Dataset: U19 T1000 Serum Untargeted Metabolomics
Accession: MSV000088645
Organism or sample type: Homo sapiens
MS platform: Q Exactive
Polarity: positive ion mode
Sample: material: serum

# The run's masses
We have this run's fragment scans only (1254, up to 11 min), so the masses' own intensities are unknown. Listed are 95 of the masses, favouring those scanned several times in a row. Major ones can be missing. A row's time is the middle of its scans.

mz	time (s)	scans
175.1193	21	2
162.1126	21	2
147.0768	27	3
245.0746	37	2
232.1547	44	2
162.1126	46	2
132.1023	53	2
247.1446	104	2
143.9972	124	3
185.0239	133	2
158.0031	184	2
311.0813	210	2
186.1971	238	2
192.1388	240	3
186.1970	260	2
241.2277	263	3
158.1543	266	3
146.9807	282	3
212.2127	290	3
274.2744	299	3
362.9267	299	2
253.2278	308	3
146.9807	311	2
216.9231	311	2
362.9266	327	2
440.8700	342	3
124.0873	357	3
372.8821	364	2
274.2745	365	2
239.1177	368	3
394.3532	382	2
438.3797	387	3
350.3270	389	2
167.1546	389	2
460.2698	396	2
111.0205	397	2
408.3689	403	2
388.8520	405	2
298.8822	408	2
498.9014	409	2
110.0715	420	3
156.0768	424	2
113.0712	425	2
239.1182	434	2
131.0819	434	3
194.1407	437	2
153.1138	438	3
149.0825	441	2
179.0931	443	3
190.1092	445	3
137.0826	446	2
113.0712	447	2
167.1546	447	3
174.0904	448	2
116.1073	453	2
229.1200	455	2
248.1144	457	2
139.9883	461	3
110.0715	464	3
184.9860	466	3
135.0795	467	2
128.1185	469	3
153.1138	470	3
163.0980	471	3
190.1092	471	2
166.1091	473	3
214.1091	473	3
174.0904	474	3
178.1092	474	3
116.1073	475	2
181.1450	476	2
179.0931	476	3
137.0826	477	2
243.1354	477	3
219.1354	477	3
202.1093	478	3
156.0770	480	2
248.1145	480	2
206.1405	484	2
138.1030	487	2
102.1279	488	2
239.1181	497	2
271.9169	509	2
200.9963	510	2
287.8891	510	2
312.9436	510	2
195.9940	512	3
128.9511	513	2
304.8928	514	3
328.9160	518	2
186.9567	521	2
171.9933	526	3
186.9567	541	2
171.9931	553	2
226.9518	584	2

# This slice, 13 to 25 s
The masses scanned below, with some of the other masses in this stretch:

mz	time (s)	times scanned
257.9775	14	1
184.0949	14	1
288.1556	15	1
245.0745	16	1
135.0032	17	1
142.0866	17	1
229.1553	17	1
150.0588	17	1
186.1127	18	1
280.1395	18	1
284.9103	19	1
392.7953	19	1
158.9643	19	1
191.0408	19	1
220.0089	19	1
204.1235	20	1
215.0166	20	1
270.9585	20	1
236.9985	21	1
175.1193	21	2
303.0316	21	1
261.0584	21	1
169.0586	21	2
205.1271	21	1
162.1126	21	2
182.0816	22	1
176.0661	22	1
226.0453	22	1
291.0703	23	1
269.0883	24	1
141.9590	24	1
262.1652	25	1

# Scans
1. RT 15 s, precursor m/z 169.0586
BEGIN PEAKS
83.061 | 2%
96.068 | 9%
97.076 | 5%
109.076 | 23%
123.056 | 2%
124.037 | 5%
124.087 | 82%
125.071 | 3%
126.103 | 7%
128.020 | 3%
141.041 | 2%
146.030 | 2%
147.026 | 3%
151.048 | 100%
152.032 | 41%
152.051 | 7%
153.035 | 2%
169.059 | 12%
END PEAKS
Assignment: Glutamine, NC(=O)CCC(N)C(=O)O; C5H10N2O3, [M+Na]+. No standard was run.
Annotated peaks: 124.037 C4H7NNaO2+ (CH3NO lost) | 151.048 C5H8N2NaO2+ (H2O lost) | 152.032 C5H7NNaO3+ (NH3 lost) | 169.059 C5H10N2NaO3+ (precursor)
Possible structures for C5H10N2O3 [M+Na]+ (probability): Glutamine, NC(=O)CCC(N)C(=O)O: 0.94 | something else: 0.06

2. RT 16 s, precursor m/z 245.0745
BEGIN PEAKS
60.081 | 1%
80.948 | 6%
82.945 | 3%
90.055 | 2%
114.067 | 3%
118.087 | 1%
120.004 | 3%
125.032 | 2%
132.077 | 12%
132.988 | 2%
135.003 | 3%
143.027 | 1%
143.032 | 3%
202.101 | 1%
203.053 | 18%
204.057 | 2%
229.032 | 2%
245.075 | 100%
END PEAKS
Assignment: Best ion formula, uncertain: C7H14N2NaO6+.

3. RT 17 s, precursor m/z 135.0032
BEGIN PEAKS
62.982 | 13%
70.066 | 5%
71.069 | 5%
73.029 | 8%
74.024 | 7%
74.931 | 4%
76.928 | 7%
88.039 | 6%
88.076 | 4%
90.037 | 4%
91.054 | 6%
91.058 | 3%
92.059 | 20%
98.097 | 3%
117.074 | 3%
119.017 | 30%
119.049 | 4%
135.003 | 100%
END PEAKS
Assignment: No annotation.

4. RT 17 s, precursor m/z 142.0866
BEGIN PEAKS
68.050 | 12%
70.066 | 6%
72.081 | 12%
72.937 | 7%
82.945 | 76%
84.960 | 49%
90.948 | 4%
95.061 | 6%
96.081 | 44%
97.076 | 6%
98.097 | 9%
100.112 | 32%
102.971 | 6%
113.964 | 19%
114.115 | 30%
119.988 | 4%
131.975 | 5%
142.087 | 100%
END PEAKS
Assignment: C7H12NO2+; most likely C7H11NO2 as [M+H]+. No structure assigned. Some main peaks are unassigned, so the spectrum may be mixed.

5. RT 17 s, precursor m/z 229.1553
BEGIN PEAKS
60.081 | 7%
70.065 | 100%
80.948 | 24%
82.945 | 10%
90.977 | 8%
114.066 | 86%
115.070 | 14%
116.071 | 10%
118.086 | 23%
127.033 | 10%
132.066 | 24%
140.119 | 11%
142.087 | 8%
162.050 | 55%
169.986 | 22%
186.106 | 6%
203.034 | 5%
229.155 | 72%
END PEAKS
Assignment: Best ion formula, uncertain: C11H21N2O3+. A better scan would help confirm this.

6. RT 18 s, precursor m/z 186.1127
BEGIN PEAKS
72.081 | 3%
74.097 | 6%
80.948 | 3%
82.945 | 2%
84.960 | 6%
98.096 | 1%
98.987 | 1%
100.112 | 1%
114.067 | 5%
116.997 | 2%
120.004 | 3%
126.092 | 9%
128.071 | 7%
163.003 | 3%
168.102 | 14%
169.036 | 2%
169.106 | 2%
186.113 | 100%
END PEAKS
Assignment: Best ion formula, uncertain: C9H16NO3+.
Annotated peaks: 72.081 C4H10N+ (C5H6O3 lost) | 74.097 C4H12N+ (C5H4O3 lost) | 98.096 C6H12N+ (C3H4O3 lost) | 100.112 C6H14N+ (C3H2O3 lost) | 126.092 C7H12NO+ (C2H4O2 lost) | 128.071 C6H10NO2+ (C3H6O lost) | 168.102 C9H14NO2+ (H2O lost) | 186.113 C9H16NO3+ (precursor)

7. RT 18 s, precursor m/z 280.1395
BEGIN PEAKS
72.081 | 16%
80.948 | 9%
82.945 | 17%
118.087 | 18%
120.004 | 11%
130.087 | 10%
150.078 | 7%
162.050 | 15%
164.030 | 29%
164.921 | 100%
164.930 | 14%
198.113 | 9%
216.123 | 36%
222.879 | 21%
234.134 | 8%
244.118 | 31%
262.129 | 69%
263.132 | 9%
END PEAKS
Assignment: C11H22NO7+; most likely C11H21NO7 as [M+H]+. No structure assigned. Some main peaks are unassigned, so the spectrum may be mixed.

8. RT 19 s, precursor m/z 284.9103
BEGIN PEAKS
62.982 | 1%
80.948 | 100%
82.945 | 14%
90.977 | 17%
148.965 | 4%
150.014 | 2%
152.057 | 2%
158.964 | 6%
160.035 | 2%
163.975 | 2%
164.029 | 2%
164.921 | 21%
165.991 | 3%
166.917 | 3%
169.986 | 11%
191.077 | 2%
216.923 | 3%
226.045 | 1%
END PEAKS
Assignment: Likely inorganic or metal-containing ion.

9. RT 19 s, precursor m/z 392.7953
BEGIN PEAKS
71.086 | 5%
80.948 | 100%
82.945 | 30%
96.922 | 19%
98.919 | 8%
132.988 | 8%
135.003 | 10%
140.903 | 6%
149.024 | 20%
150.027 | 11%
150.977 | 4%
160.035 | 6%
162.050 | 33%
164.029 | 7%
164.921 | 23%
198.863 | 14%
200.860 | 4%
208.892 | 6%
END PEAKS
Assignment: Likely inorganic or metal-containing ion.

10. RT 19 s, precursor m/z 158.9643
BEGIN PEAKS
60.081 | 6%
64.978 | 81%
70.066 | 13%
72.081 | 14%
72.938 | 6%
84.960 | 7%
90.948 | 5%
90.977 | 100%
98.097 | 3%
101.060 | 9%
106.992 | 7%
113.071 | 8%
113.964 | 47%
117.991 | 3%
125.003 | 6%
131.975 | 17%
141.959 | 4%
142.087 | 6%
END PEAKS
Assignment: Likely salt cluster ion. A better scan would help confirm this.

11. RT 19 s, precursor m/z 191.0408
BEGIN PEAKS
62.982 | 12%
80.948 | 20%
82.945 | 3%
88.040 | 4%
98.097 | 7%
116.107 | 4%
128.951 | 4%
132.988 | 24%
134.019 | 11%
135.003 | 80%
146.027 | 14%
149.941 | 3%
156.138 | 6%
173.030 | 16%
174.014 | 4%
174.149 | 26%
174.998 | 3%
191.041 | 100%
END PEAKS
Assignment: Elutes with scan 1, and the two masses fit one molecule, C5H10N2O3, as [M+Na]+ there and [M+2Na-H]+ here. Without that clue: Precursor loses H2O to 173.030.

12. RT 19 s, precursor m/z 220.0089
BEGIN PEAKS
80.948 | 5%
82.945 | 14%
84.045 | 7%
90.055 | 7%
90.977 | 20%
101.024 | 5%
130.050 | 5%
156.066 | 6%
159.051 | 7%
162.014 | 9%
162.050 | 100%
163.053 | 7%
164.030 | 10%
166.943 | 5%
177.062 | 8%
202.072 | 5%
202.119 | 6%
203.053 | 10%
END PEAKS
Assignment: Not annotated.

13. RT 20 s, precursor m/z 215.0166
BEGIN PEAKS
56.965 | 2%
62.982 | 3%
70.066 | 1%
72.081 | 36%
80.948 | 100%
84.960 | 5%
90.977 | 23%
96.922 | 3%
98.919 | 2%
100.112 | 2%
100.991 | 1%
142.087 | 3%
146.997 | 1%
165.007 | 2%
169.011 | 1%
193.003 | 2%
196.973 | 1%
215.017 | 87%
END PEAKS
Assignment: Likely inorganic or metal-containing ion.

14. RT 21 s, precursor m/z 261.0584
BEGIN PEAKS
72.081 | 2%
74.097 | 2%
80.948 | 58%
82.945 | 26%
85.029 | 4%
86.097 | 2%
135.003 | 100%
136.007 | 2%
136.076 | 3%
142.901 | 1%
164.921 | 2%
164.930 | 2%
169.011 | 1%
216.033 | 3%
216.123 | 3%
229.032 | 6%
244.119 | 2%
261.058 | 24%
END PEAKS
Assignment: Best ion formula, uncertain: C8H14NaO8+. Some main peaks are unassigned, so the spectrum may be mixed.

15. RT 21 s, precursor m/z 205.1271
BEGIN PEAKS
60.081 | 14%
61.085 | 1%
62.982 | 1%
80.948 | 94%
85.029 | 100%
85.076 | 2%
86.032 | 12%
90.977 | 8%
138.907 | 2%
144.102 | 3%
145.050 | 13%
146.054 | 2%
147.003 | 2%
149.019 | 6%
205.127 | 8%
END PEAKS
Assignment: Ion formula C9H18NO4+; adduct and structure open. The selected precursor is its M+1 isotope peak.

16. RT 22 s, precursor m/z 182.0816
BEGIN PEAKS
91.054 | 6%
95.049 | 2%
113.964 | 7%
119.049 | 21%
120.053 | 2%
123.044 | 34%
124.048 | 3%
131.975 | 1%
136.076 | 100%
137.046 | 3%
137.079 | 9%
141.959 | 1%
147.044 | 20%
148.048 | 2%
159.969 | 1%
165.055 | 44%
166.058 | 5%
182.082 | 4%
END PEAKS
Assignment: [M+H]+, C9H11NO3, NC(Cc1ccc(O)cc1)C(=O)O, Tyrosine [level 2].
Annotated peaks: 91.054 C7H7+ (C2H5NO3 lost) | 95.049 C6H7O+ (C3H5NO2 lost) | 119.049 C8H7O+ (CH5NO2 lost) | 123.044 C7H7O2+ (C2H5NO lost) | 136.076 C8H10NO+ (CH2O2 lost) | 147.044 C9H7O2+ (H2O + NH3 lost) | 165.055 C9H9O3+ (NH3 lost) | 182.082 C9H12NO3+ (precursor)

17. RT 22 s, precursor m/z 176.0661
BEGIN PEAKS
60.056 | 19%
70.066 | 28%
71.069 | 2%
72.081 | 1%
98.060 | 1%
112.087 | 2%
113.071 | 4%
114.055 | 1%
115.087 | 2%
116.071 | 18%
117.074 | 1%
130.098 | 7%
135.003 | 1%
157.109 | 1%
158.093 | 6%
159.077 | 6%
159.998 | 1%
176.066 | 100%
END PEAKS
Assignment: Best ion formula, uncertain: C5H10N3O4+. May be an in-source fragment.
Annotated peaks: 70.066 C4H8N+ (CH2N2O4 lost) | 176.066 C5H10N3O4+ (precursor)

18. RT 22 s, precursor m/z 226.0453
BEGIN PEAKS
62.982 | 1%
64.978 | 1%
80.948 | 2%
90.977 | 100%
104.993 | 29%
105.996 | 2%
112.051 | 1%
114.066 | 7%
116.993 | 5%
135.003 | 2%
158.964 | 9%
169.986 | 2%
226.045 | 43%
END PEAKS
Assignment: Appears at about the same time as scan 16, and together they fit one molecule, C9H11NO3, as [M+H]+ there and [M+2Na-H]+ here. From this scan alone: Likely inorganic or metal-containing ion.

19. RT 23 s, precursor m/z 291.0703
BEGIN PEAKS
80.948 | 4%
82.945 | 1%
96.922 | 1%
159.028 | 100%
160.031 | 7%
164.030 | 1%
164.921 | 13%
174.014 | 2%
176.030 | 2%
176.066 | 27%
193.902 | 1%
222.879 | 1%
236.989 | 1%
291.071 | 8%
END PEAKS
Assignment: Likely Inosine, O=c1nc[nH]c2c1ncn2C1OC(CO)C(O)C1O (C10H12N4O5, [M+Na]+).
Annotated peaks: 159.028 C5H4N4NaO+ (C5H8O4 lost) | 176.066 C5H10N3O4+ (C5H2NNaO lost) | 291.071 C10H12N4NaO5+ (precursor)
Possible structures for C10H12N4O5 [M+Na]+ (probability): Inosine, O=c1nc[nH]c2c1ncn2C1OC(CO)C(O)C1O: 0.83 | Allopurinol riboside, OCC1OC(n2ncc3c(O)ncnc32)C(O)C1O: 0.03 | something else: 0.14

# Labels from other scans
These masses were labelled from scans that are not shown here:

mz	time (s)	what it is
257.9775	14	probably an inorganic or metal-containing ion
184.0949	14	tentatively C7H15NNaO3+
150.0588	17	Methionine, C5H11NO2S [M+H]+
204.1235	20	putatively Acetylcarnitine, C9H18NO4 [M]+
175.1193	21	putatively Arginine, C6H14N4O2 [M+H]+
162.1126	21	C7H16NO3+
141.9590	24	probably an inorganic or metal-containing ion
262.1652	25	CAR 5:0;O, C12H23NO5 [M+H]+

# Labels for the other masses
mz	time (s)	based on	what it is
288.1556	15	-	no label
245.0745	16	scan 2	tentatively C7H14N2NaO6+
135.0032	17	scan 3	no label
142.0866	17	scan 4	probably C7H11NO2 [M+H]+ (the spectrum may be mixed)
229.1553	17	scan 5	tentatively C11H21N2O3+
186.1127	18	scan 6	tentatively C9H16NO3+
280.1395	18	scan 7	probably C11H21NO7 [M+H]+ (the spectrum may be mixed)
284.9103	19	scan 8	probably an inorganic or metal-containing ion
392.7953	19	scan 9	probably an inorganic or metal-containing ion
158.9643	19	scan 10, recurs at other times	probably a salt cluster ion (perhaps background, or a peak's tail)
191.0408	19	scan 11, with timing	probably [M+2Na-H]+ of the molecule that gives 169.0586 (Glutamine)
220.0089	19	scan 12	no label
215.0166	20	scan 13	probably an inorganic or metal-containing ion
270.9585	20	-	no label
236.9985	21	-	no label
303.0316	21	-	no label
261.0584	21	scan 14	tentatively C8H14NaO8+ (the spectrum may be mixed)
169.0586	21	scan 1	Glutamine, C5H10N2O3 [M+Na]+
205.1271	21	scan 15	perhaps an isotope peak of C9H18NO4+
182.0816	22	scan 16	putatively Tyrosine, C9H11NO3 [M+H]+
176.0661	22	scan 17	tentatively C5H10N3O4+
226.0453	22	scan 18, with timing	probably [M+2Na-H]+ of the molecule that gives 182.0816 (putatively Tyrosine)
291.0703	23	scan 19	likely Inosine, C10H12N4O5 [M+Na]+
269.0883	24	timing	probably [M+H]+ of the molecule that gives 291.0703 (likely Inosine)

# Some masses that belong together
- At 21 s, 2 masses probably come from one molecule, Glutamine (C5H10N2O3): 169.0586 [M+Na]+ and 191.0408 [M+2Na-H]+.
- At 22 s, 2 masses probably come from one molecule, putatively Tyrosine (C9H11NO3): 182.0816 [M+H]+ and 226.0453 [M+2Na-H]+.
- At 23 s, 2 masses probably come from one molecule, likely Inosine (C10H12N4O5): 291.0703 [M+Na]+ and 269.0883 [M+H]+.